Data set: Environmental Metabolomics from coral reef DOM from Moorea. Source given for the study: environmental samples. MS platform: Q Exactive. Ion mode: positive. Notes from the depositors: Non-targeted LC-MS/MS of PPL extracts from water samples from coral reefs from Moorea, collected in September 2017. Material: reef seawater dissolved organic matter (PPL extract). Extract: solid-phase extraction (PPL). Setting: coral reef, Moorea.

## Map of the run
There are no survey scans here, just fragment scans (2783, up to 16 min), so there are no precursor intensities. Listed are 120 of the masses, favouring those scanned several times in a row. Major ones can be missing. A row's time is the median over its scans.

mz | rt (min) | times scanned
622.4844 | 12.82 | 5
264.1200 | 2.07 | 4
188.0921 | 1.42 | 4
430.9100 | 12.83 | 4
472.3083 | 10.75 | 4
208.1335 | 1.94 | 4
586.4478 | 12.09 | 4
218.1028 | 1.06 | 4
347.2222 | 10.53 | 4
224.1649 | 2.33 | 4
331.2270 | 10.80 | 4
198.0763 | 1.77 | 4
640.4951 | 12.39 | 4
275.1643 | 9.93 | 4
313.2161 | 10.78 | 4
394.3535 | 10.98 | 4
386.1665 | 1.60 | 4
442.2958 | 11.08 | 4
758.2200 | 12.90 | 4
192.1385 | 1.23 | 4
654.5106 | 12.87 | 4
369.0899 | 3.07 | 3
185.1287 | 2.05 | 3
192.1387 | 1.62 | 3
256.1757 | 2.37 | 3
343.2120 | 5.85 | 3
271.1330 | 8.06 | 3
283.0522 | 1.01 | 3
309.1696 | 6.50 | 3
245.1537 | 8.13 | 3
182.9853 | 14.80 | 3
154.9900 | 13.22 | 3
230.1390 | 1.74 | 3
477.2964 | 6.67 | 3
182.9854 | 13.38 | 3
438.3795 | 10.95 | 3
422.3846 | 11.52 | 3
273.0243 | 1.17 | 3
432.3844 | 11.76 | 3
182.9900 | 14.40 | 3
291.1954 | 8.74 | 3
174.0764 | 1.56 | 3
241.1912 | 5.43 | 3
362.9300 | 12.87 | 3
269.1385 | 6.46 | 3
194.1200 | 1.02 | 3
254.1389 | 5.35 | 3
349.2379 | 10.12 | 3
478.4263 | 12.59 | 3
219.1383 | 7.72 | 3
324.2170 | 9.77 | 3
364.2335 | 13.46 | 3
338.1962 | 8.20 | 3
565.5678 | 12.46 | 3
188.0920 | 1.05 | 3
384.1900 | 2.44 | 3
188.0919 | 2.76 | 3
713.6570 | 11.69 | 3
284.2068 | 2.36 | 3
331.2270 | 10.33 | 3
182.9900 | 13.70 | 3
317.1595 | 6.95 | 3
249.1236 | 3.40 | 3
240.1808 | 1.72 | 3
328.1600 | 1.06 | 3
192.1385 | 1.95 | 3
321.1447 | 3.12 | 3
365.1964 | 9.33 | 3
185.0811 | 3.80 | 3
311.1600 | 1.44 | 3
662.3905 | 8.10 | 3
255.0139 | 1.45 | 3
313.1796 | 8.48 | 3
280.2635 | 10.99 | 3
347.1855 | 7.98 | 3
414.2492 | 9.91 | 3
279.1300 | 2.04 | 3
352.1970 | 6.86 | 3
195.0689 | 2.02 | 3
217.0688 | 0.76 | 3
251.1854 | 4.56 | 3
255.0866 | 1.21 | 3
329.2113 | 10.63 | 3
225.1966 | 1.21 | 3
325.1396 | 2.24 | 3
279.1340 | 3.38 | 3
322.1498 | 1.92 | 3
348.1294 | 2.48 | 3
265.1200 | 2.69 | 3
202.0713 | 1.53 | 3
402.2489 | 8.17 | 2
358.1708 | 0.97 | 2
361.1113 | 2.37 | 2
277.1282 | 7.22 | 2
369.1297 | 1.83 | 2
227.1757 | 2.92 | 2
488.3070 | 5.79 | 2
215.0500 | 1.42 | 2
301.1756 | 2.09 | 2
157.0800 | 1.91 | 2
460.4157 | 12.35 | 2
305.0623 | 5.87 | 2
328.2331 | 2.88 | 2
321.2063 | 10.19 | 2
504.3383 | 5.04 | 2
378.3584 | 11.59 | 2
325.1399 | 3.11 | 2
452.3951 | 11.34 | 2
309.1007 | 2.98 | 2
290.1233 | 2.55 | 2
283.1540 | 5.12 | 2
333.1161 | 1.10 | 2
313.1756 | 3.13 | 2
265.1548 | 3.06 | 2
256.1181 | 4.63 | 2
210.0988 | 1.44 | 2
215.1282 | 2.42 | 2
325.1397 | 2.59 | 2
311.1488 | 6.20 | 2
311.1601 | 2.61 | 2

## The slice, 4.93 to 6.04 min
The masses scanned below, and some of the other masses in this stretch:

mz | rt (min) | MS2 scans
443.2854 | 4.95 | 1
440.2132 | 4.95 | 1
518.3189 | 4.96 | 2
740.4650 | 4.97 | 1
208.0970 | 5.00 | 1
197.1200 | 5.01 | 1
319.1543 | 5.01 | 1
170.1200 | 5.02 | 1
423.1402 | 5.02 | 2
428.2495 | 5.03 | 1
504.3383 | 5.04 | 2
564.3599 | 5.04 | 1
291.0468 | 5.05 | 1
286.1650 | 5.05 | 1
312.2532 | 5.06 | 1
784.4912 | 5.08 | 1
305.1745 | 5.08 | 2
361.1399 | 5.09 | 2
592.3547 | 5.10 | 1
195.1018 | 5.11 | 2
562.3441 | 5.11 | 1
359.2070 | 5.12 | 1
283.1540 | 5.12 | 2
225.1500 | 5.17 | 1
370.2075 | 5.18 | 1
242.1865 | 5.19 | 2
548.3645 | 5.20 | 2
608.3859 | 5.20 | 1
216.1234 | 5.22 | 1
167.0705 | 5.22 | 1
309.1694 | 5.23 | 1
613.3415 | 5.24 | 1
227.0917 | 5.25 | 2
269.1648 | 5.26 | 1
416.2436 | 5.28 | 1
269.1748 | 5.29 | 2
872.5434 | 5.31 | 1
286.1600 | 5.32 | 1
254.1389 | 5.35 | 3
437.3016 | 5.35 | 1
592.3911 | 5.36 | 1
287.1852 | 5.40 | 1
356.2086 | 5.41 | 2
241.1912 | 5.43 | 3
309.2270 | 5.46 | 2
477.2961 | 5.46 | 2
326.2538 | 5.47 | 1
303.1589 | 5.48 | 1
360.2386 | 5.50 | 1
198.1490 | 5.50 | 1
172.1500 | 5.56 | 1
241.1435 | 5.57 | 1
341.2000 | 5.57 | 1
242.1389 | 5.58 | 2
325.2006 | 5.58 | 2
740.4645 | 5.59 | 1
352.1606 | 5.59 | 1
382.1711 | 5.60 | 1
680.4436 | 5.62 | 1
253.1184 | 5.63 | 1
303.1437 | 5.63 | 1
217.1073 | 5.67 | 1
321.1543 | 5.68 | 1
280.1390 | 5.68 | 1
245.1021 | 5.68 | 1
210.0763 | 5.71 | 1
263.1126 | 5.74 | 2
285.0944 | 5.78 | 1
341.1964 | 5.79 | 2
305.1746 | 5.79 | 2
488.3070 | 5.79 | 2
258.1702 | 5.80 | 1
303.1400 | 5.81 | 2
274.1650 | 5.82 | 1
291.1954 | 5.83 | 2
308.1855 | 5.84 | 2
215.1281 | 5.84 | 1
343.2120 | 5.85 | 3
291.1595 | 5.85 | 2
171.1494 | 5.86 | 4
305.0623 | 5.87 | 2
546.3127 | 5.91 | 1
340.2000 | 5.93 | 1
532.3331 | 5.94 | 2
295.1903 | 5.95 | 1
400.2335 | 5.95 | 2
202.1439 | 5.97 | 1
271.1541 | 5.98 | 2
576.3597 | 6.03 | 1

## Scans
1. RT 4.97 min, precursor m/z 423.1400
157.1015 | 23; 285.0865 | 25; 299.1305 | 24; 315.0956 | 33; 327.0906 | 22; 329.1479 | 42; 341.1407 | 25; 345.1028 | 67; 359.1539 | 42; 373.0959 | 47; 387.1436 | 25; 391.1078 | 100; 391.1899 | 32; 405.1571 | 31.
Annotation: Tentative composition C19H23N2O9+. A better scan would help confirm this.

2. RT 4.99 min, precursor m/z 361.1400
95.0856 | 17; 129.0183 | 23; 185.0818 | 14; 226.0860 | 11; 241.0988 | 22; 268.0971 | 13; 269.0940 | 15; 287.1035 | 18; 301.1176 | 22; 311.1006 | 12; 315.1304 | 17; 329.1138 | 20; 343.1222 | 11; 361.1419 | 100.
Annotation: Tentative composition C18H21N2O6+. Confidence 0.66.
Peak formulas, by exact mass:
95.0856 C7H11+
129.0183 C5H5O4+
185.0818 C9H13O4+
226.0860 C14H12NO2+
268.0971 C16H14NO3+
287.1035 C15H15N2O4+
301.1176 C16H17N2O4+
329.1138 C17H17N2O5+
361.1419 precursor

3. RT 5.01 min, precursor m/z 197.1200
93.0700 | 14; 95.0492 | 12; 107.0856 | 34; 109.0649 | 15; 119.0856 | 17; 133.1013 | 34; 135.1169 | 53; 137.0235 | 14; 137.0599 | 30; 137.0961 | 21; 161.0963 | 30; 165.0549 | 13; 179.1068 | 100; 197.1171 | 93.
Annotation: C11H17O3+; most likely C11H16O3 as [M+H]+. No structure assigned. Confidence 0.84.
Peak formulas, by exact mass:
93.0700 C7H9+
95.0492 C6H7O+
107.0856 C8H11+
109.0649 C7H9O+
119.0856 C9H11+
133.1013 C10H13+
135.1169 C10H15+
137.0599 C8H9O2+
137.0961 C9H13O+
161.0963 C11H13O+
179.1068 C11H15O2+
197.1171 precursor
Candidates for C11H16O3 [M+H]+, with the chance of each:
Loliolide, CC1(C)CC(O)CC2(C)OC(=O)C=C12 29%
none of these 71%

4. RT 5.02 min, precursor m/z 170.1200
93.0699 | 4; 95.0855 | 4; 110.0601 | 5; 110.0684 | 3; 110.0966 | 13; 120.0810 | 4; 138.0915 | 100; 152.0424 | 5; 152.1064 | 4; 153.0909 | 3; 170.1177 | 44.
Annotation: C9H16NO2+; most likely C9H15NO2 as [M+H]+. No structure assigned. Confidence 0.82.
Peak formulas, by exact mass:
95.0855 C7H11+
110.0601 C6H8NO+
110.0966 C7H12N+
138.0915 C8H12NO+
170.1177 precursor

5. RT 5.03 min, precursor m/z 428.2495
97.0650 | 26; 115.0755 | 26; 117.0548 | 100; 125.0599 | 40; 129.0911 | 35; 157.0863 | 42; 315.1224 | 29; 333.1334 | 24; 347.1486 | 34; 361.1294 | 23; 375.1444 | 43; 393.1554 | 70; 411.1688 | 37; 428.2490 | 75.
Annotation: C18H38NO10+; most likely C18H34O10 as [M+NH4]+. No structure assigned. Much of the strong signal is not assigned to this ion.

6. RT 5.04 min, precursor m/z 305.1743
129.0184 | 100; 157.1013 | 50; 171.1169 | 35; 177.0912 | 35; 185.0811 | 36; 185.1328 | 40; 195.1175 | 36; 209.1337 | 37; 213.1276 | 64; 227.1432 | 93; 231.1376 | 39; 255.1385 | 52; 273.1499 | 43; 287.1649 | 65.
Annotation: Mass differences fit H2O to 287.1649. Tentative formulas, best first: C18H25O4+, score 0.87. Assuming C18H25O4+: peaks explained: 287.1649 C18H23O3+, 255.1385 C17H19O2+, 231.1376 C15H19O2+, 227.1432 C16H19O+, 213.1276 C15H17O+, 209.1337 C16H17+, 195.1175 C15H15+, 185.1328 C14H17+, 185.0811 C9H13O4+, 177.0912 C11H13O2+, 171.1169 C13H15+, 157.1013 C12H13+, 129.0184 C5H5O4+. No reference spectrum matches. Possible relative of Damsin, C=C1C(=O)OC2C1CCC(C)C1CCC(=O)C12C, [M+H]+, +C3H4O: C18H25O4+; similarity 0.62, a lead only.

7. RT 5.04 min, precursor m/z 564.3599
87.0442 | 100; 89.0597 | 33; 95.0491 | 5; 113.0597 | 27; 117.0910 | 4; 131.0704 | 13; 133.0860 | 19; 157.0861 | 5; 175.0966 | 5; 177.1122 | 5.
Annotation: Likely dodecaethylene glycol, OCCOCCOCCOCCOCCOCCOCCOCCOCCOCCOCCOCCO (C24H50O13, [M+NH4]+). Confidence 0.86. Likely class: Organooxygen compounds.
Peak formulas, by exact mass:
87.0442 C4H7O2+
89.0597 C4H9O2+
95.0491 C6H7O+
113.0597 C6H9O2+
117.0910 C6H13O2+
131.0704 C6H11O3+
133.0860 C6H13O3+
157.0861 C8H13O3+
175.0966 C8H15O4+
177.1122 C8H17O4+
Candidates for C24H50O13 [M+NH4]+, with the chance of each:
dodecaethylene glycol, OCCOCCOCCOCCOCCOCCOCCOCCOCCOCCOCCOCCO 86%
none of these 14%

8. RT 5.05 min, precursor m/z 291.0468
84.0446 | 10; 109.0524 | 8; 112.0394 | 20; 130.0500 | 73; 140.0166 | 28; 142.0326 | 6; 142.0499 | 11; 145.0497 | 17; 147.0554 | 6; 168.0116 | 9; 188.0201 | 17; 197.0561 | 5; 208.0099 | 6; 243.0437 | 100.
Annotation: C10H15N2O4S2+; most likely C10H14N2O4S2 as [M+H]+. No structure assigned. Confidence 0.72. Likely class: Carboxylic acids and derivatives.
Peak formulas, by exact mass:
84.0446 C4H6NO+
112.0394 C5H6NO2+
130.0500 C5H8NO3+
140.0166 C6H6NOS+
142.0326 C6H8NOS+
142.0499 C6H8NO3+
145.0497 C6H9O4+
168.0116 C7H6NO2S+
188.0201 C7H10NOS2+
197.0561 C8H9N2O4+
208.0099 C6H10NO3S2+
243.0437 C9H11N2O4S+

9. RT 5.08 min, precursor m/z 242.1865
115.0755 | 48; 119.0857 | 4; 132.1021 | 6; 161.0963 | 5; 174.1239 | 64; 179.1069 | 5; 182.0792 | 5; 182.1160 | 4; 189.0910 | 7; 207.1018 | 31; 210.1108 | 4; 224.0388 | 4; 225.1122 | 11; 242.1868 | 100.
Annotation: Mass differences fit C5H8 to 174.1239. Small ions: 174.1239 C7H16N3O2+, 132.1021 C6H14NO2+, 119.0857 C9H11+, 115.0755 C6H11O2+. No formula scored well. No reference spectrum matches.

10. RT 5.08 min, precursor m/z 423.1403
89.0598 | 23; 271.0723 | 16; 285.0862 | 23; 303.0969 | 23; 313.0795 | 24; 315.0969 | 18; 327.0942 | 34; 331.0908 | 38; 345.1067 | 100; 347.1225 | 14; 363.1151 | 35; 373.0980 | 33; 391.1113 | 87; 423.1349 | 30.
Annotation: C19H23N2O9+; most likely C19H22N2O9 as [M+H]+. No structure assigned.

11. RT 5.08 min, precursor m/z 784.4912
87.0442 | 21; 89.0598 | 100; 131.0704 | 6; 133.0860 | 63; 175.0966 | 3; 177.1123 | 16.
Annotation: Likely HO-PEG17-OH, OCCOCCOCCOCCOCCOCCOCCOCCOCCOCCOCCOCCOCCOCCOCCOCCOCCO (C34H70O18, [M+NH4]+). Confidence 0.87. Likely class: Organooxygen compounds.
Peak formulas, by exact mass:
87.0442 C4H7O2+
89.0598 C4H9O2+
131.0704 C6H11O3+
133.0860 C6H13O3+
177.1123 C8H17O4+
Candidates for C34H70O18 [M+NH4]+, with the chance of each:
HO-PEG17-OH, OCCOCCOCCOCCOCCOCCOCCOCCOCCOCCOCCOCCOCCOCCOCCOCCOCCO 87%
none of these 13%

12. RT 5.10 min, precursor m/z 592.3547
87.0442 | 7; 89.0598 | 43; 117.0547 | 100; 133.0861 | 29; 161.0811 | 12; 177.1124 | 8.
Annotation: Likely COC(=O)COCCOCCOCCOCCOCCOCCOCCOCCOCCOCCOCCO (C25H50O14, [M+NH4]+). Confidence 0.74. Likely class: Carboxylic acids and derivatives.
Peak formulas, by exact mass:
87.0442 C4H7O2+
89.0598 C4H9O2+
117.0547 C5H9O3+
133.0861 C6H13O3+
161.0811 C7H13O4+
177.1124 C8H17O4+
Candidates for C25H50O14 [M+NH4]+, with the chance of each:
COC(=O)COCCOCCOCCOCCOCCOCCOCCOCCOCCOCCOCCO 74%
none of these 26%

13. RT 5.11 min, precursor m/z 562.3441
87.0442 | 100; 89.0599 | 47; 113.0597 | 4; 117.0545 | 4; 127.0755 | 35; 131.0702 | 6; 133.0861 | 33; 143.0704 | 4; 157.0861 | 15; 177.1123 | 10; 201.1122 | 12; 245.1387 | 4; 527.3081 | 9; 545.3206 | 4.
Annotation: C24H52NO13+; most likely C24H48O13 as [M+NH4]+. No structure assigned. Confidence 0.88.
Peak formulas, by exact mass:
87.0442 C4H7O2+
89.0599 C4H9O2+
113.0597 C6H9O2+
117.0545 C5H9O3+
127.0755 C7H11O2+
131.0702 C6H11O3+
133.0861 C6H13O3+
157.0861 C8H13O3+
177.1123 C8H17O4+
201.1122 C10H17O4+
245.1387 C12H21O5+
527.3081 C24H47O12+

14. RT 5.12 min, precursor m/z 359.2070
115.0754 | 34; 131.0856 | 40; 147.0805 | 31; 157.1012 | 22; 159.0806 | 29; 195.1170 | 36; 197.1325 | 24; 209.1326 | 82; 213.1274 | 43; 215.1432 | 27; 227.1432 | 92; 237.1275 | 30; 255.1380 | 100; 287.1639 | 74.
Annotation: Tentative composition C18H31O7+. Confidence 0.56.
Peak formulas, by exact mass:
115.0754 C6H11O2+
147.0805 C10H11O+
157.1012 C12H13+
159.0806 C11H11O+
195.1170 C15H15+
197.1325 C15H17+
209.1326 C16H17+
213.1274 C15H17O+
215.1432 C15H19O+
227.1432 C16H19O+
255.1380 C17H19O2+
287.1639 C18H23O3+

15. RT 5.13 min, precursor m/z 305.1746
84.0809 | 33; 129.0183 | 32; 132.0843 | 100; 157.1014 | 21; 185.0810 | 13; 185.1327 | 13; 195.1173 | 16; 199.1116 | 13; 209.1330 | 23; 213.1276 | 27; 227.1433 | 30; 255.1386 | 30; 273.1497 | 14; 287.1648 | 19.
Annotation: Mass differences fit H2O to 287.1648. Small ions: 157.1014 C12H13+, 129.0183 C5H5O4+, 84.0809 C5H10N+. Commonly read as 84.0809 (lysine or pipecolate immonium), though other structures fit. No formula scored well. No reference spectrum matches.

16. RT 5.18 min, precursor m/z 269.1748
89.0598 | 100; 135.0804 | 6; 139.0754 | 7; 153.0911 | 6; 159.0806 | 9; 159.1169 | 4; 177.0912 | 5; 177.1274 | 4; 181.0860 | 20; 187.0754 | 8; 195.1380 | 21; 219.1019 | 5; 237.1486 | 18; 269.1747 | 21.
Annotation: C15H25O4+; most likely C15H24O4 as [M+H]+. No structure assigned. Confidence 0.89.
Peak formulas, by exact mass:
135.0804 C9H11O+
139.0754 C8H11O2+
153.0911 C9H13O2+
159.1169 C12H15+
177.1274 C12H17O+
181.0860 C10H13O3+
195.1380 C12H19O2+
237.1486 C14H21O3+
269.1747 precursor

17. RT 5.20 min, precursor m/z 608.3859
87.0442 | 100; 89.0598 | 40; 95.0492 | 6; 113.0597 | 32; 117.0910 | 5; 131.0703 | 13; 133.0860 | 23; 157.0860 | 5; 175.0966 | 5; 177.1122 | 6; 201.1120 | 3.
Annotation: Likely HO-PEG13-OH, OCCOCCOCCOCCOCCOCCOCCOCCOCCOCCOCCOCCOCCO (C26H54O14, [M+NH4]+). Confidence 0.79. Likely class: Organooxygen compounds.
Peak formulas, by exact mass:
87.0442 C4H7O2+
89.0598 C4H9O2+
95.0492 C6H7O+
113.0597 C6H9O2+
117.0910 C6H13O2+
131.0703 C6H11O3+
133.0860 C6H13O3+
157.0860 C8H13O3+
175.0966 C8H15O4+
177.1122 C8H17O4+
Candidates for C26H54O14 [M+NH4]+, with the chance of each:
HO-PEG13-OH, OCCOCCOCCOCCOCCOCCOCCOCCOCCOCCOCCOCCOCCO 79%
none of these 21%

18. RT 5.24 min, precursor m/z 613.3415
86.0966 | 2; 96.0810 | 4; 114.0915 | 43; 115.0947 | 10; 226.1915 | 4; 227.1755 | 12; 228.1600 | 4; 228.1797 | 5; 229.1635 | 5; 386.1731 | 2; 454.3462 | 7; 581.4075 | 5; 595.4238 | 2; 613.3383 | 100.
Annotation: Elutes with scan 17, and together they fit one molecule, C26H54O14, as [M+NH4]+ there and [M+Na]+ here. That would make the ion C26H54NaO14+.

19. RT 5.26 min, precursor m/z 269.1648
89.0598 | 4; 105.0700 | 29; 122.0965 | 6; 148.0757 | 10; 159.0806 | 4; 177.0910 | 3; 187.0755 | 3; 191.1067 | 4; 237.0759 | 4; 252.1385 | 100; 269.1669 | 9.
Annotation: C17H21N2O+; most likely C17H20N2O as [M+H]+. No structure assigned. Confidence 0.88.
Peak formulas, by exact mass:
105.0700 C8H9+
122.0965 C8H12N+
148.0757 C9H10NO+
252.1385 C17H18NO+
269.1669 precursor
Candidates for C17H20N2O [M+H]+, with the chance of each:
2-(2-aminoethyl)-N-(2-phenylethyl)benzamide, NCCc1ccccc1C(=O)NCCc1ccccc1 32%
2-[2-(aminomethyl)phenyl]-N-(2-phenylethyl)acetamide, NCc1ccccc1CC(=O)NCCc1ccccc1 4%
none of these 64%

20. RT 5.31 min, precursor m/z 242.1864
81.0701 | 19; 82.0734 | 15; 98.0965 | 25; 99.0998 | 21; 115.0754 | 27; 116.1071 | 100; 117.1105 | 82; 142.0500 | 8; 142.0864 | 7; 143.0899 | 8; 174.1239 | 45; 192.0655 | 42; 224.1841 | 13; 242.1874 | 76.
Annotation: Mass differences fit C5H8 to 174.1239. Small ions: 174.1239 C7H16N3O2+, 142.0864 C7H12NO2+, 116.1071 C6H14NO+, 115.0754 C6H11O2+, 98.0965 C6H12N+, 81.0701 C6H9+. No formula scored well. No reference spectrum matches.

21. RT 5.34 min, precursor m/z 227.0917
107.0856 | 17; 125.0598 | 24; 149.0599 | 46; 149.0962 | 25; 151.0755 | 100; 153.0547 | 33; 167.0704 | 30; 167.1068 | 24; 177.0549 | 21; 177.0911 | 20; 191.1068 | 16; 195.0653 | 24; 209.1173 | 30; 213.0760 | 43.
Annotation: C11H15O5+; most likely C11H14O5 as [M+H]+. No structure assigned. Confidence 0.83.
Peak formulas, by exact mass:
107.0856 C8H11+
125.0598 C7H9O2+
149.0599 C9H9O2+
149.0962 C10H13O+
151.0755 C9H11O2+
153.0547 C8H9O3+
167.0704 C9H11O3+
177.0549 C10H9O3+
195.0653 C10H11O4+
213.0760 C10H13O5+

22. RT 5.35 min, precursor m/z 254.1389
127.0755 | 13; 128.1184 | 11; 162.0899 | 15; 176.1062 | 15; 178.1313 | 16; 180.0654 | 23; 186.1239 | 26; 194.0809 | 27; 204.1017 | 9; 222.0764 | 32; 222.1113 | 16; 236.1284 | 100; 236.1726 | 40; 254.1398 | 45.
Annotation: Ion formula C13H20NO4+; adduct and structure open. A better scan would help confirm this.

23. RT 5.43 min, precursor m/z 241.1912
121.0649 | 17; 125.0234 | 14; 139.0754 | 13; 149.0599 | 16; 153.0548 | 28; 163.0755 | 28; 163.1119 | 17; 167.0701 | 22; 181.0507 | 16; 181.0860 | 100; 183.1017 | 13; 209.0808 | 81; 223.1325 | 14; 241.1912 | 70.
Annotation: Ion formula C13H25N2O2+; adduct and structure open. A better scan would help confirm this. Much of the strong signal is not assigned to this ion.

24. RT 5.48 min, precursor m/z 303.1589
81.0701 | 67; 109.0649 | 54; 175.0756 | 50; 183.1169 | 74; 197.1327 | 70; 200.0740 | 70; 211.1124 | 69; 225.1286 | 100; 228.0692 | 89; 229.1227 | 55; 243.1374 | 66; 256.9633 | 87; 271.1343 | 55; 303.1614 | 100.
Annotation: Mass differences fit C2H4O2 to 243.1374. Small ions: 109.0649 C7H9O+, 81.0701 C6H9+. No formula scored well. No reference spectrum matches.

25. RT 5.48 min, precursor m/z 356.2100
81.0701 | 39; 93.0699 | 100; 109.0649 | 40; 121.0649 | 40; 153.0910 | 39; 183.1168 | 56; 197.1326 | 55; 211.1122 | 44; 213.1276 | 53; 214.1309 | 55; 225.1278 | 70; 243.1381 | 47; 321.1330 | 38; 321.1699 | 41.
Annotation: Likely calcium adduct ion: CaC15H35NO4Na+. Confidence 0.52.

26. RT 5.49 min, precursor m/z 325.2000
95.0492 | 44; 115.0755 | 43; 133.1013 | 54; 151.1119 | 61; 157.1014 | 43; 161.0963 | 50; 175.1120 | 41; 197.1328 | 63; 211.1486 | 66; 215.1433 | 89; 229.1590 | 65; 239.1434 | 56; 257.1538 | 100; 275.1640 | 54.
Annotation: C18H29O5+; most likely C18H28O5 as [M+H]+. No structure assigned. Confidence 0.89.
Peak formulas, by exact mass:
95.0492 C6H7O+
115.0755 C6H11O2+
133.1013 C10H13+
151.1119 C10H15O+
157.1014 C12H13+
161.0963 C11H13O+
175.1120 C12H15O+
197.1328 C15H17+
211.1486 C16H19+
215.1433 C15H19O+
229.1590 C16H21O+
239.1434 C17H19O+
257.1538 C17H21O2+
275.1640 C17H23O3+

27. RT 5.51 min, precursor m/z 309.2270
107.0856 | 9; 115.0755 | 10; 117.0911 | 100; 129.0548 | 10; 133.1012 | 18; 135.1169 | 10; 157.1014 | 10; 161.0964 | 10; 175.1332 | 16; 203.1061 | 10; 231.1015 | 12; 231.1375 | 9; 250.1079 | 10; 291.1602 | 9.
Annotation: C15H33O6+; most likely C15H32O6 as [M+H]+. No structure assigned. A better scan would help confirm this. Confidence 0.92.
Peak formulas, by exact mass:
107.0856 C8H11+
115.0755 C6H11O2+
117.0911 C6H13O2+
129.0548 C6H9O3+
133.1012 C10H13+
135.1169 C10H15+
157.1014 C12H13+
161.0964 C11H13O+
175.1332 C9H19O3+

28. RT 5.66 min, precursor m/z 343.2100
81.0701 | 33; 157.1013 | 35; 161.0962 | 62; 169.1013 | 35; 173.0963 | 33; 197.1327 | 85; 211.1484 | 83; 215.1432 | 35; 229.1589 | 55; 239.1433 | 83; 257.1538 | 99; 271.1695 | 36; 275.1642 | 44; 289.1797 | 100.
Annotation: Small ions: 169.1013 C13H13+, 157.1013 C12H13+, 81.0701 C6H9+. No formula scored well. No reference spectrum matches.

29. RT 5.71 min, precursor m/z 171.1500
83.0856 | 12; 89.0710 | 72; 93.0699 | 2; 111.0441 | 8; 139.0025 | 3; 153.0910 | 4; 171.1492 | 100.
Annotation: C9H19N2O+; most likely C9H18N2O as [M+H]+. No structure assigned. Confidence 0.89.
Peak formulas, by exact mass:
83.0856 C6H11+
89.0710 C3H9N2O+
171.1492 precursor
Candidates for C9H18N2O [M+H]+, with the chance of each:
3-Cyclohexyl-1,1-dimethylurea, CN(C)C(=O)NC1CCCCC1 14%
1-Cyclohexyl-3-ethylurea, CCNC(=O)NC1CCCCC1 5%
none of these 81%

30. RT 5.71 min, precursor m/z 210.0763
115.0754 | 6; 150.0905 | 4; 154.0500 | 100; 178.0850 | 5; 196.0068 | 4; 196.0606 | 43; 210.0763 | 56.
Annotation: C10H12NO4+; most likely C10H11NO4 as [M+H]+. No structure assigned. Confidence 0.77.
Peak formulas, by exact mass:
154.0500 C7H8NO3+
196.0606 C9H10NO4+
210.0763 precursor

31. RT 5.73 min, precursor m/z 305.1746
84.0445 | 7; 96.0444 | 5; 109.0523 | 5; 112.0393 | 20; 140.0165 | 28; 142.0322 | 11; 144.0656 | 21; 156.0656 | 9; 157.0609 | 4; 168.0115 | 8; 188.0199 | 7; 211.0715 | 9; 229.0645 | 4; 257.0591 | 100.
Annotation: Tentative composition C18H25O4+. A better scan would help confirm this. Much of the strong signal is not assigned to this ion.

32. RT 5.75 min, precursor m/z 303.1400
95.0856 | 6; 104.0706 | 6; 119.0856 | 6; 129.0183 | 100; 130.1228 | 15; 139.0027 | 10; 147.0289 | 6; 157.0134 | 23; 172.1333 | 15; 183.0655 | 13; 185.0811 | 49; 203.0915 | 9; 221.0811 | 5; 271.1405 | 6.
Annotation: Small ions: 119.0856 C9H11+, 104.0706 C4H10NO2+, 95.0856 C7H11+. No formula scored well. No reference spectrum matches.

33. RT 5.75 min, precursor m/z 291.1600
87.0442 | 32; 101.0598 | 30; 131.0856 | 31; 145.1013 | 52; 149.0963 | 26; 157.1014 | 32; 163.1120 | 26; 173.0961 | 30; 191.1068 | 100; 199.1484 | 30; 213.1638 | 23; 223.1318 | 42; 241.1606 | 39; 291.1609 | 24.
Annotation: Tentative composition C17H23O4+. Confidence 0.87.
Peak formulas, by exact mass:
87.0442 C4H7O2+
101.0598 C5H9O2+
149.0963 C10H13O+
157.1014 C12H13+
163.1120 C11H15O+
173.0961 C12H13O+
191.1068 C12H15O2+
199.1484 C15H19+
213.1638 C16H21+
291.1609 precursor

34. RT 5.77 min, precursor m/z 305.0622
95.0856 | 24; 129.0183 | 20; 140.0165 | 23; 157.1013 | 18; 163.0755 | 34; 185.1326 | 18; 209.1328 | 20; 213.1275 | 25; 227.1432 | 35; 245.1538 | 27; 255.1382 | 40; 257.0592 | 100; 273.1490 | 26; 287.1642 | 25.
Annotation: Tentative composition C11H17N2O4S2+. A better scan would help confirm this. Confidence 0.85.
Peak formulas, by exact mass:
95.0856 C7H11+
129.0183 C5H5O4+
140.0165 C6H6NOS+
163.0755 C10H11O2+
257.0592 C10H13N2O4S+

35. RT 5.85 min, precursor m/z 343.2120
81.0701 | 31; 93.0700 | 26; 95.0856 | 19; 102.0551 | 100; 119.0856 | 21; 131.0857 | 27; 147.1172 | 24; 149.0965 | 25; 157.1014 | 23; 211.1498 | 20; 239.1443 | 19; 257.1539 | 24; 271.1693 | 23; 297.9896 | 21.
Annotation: C18H31O6+; most likely C18H30O6 as [M+H]+. No structure assigned. Confidence 0.90.
Peak formulas, by exact mass:
81.0701 C6H9+
93.0700 C7H9+
95.0856 C7H11+
119.0856 C9H11+
147.1172 C11H15+
149.0965 C10H13O+
157.1014 C12H13+
239.1443 C17H19O+
257.1539 C17H21O2+
271.1693 C18H23O2+

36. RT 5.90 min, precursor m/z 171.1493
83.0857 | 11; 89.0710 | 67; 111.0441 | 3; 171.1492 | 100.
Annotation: C9H19N2O+; most likely C9H18N2O as [M+H]+. No structure assigned. Confidence 0.90.
Peak formulas, by exact mass:
83.0857 C6H11+
89.0710 C3H9N2O+
171.1492 precursor
Candidates for C9H18N2O [M+H]+, with the chance of each:
3-Cyclohexyl-1,1-dimethylurea, CN(C)C(=O)NC1CCCCC1 15%
1-Cyclohexyl-3-ethylurea, CCNC(=O)NC1CCCCC1 5%
none of these 80%

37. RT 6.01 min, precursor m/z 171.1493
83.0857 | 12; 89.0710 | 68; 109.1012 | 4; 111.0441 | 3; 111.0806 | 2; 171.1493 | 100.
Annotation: C9H19N2O+; most likely C9H18N2O as [M+H]+. No structure assigned. Confidence 0.89.
Peak formulas, by exact mass:
83.0857 C6H11+
89.0710 C3H9N2O+
109.1012 C8H13+
171.1493 precursor
Candidates for C9H18N2O [M+H]+, with the chance of each:
3-Cyclohexyl-1,1-dimethylurea, CN(C)C(=O)NC1CCCCC1 14%
1-Cyclohexyl-3-ethylurea, CCNC(=O)NC1CCCCC1 5%
none of these 81%

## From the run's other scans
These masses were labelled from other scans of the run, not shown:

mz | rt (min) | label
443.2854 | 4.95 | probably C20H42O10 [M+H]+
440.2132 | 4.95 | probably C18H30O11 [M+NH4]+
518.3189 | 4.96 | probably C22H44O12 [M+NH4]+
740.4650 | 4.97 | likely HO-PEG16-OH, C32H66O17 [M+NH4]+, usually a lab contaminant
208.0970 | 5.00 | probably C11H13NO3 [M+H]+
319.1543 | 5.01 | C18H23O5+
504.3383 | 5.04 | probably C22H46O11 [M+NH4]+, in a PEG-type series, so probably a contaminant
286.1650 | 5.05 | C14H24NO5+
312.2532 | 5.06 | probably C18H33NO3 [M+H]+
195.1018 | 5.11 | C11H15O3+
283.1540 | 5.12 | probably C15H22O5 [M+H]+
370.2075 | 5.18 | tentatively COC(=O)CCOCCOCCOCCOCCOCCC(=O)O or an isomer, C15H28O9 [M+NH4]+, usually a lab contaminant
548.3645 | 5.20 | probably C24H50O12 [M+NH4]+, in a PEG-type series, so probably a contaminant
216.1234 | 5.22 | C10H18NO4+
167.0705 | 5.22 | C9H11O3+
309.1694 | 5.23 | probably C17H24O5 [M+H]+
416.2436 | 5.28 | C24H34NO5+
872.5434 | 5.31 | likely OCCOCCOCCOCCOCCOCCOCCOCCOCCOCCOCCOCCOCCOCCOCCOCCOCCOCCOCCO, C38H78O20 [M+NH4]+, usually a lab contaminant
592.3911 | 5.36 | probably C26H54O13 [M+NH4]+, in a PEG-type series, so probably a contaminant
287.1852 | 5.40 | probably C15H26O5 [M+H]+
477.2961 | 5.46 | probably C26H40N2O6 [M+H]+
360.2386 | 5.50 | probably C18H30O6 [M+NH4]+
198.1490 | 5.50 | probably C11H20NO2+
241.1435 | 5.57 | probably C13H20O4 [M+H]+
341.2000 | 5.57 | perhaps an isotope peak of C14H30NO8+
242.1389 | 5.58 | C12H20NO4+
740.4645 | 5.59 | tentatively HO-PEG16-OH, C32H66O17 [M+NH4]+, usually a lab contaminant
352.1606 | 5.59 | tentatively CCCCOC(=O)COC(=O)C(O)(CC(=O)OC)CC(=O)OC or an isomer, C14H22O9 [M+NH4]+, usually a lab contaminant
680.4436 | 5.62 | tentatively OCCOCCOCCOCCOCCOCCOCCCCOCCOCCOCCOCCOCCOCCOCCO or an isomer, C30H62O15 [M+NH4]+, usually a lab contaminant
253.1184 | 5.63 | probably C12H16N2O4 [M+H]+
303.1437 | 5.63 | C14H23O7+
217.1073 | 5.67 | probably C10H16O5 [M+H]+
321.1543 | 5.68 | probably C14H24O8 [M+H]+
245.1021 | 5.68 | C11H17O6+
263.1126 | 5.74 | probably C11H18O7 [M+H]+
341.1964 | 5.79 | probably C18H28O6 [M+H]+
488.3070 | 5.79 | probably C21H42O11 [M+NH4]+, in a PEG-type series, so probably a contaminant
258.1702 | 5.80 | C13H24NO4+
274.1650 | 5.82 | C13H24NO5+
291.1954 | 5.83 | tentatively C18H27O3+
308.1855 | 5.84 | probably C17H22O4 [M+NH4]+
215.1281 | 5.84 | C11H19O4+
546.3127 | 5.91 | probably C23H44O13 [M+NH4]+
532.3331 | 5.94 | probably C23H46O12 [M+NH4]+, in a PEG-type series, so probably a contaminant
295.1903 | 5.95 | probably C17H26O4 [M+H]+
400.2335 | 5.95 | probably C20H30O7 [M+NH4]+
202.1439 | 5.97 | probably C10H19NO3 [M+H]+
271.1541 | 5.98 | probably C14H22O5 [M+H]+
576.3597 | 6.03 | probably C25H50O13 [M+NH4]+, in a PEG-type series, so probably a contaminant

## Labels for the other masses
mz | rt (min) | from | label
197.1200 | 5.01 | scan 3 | probably C11H16O3 [M+H]+
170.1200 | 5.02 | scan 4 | probably C9H15NO2 [M+H]+
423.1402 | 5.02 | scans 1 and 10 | probably C19H22N2O9 [M+H]+
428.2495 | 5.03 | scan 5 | probably C18H34O10 [M+NH4]+ (the spectrum may be mixed)
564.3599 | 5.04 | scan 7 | likely dodecaethylene glycol, C24H50O13 [M+NH4]+, usually a lab contaminant
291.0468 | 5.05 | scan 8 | probably C10H14N2O4S2 [M+H]+
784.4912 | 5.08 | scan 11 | likely HO-PEG17-OH, C34H70O18 [M+NH4]+, usually a lab contaminant
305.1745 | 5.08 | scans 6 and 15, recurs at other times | unlabelled (perhaps background, or a peak's tail)
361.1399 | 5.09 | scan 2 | tentatively C18H21N2O6+
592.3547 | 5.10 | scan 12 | likely COC(=O)COCCOCCOCCOCCOCCOCCOCCOCCOCCOCCOCCO, C25H50O14 [M+NH4]+, usually a lab contaminant
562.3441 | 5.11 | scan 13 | probably C24H48O13 [M+NH4]+
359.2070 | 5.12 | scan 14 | tentatively C18H31O7+
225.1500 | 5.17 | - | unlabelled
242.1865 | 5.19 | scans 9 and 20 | unlabelled
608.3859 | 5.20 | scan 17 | likely HO-PEG13-OH, C26H54O14 [M+NH4]+, usually a lab contaminant
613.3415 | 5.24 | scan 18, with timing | probably [M+Na]+ of the molecule that gives 608.3859 (likely HO-PEG13-OH), usually a lab contaminant
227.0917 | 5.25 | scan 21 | probably C11H14O5 [M+H]+
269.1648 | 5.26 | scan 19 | probably C17H20N2O [M+H]+
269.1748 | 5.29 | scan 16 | probably C15H24O4 [M+H]+
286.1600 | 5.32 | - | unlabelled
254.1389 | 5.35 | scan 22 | probably C13H20NO4+
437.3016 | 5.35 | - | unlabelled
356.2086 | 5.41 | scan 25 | probably a calcium adduct ion
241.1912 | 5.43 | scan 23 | probably C13H25N2O2+ (the spectrum may be mixed)
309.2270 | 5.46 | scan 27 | probably C15H32O6 [M+H]+
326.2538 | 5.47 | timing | probably [M+NH4]+ of the molecule that gives 309.2270 (C15H32O6)
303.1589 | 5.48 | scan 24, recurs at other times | unlabelled (perhaps background, or a peak's tail)
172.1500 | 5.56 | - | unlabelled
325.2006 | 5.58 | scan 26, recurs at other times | probably C18H28O5 [M+H]+ (perhaps background, or a peak's tail)
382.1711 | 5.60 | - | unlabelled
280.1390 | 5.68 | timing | probably [M+NH4]+ of the molecule that gives 263.1126 (C11H18O7)
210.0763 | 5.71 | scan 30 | probably C10H11NO4 [M+H]+
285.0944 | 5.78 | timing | probably [M+Na]+ of the molecule that gives 263.1126 (C11H18O7)
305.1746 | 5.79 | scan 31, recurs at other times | tentatively C18H25O4+ (the spectrum may be mixed) (perhaps background, or a peak's tail)
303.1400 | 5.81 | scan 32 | unlabelled
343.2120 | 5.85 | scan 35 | probably C18H30O6 [M+H]+
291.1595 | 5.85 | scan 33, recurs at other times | tentatively C17H23O4+ (perhaps background, or a peak's tail)
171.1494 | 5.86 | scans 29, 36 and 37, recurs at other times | probably C9H18N2O [M+H]+ (perhaps background, or a peak's tail)
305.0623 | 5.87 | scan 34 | tentatively C11H17N2O4S2+
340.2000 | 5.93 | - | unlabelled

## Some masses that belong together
- At 5.20 min, 2 masses probably come from one molecule, likely HO-PEG13-OH (C26H54O14), usually a lab contaminant: 608.3859 [M+NH4]+ and 613.3415 [M+Na]+.
- At 5.46 min, 2 masses probably come from one molecule, C15H32O6: 309.2270 [M+H]+ and 326.2538 [M+NH4]+.
- At 5.74 min, 3 masses probably come from one molecule, C11H18O7: 263.1126 [M+H]+, 285.0944 [M+Na]+ and 280.1390 [M+NH4]+.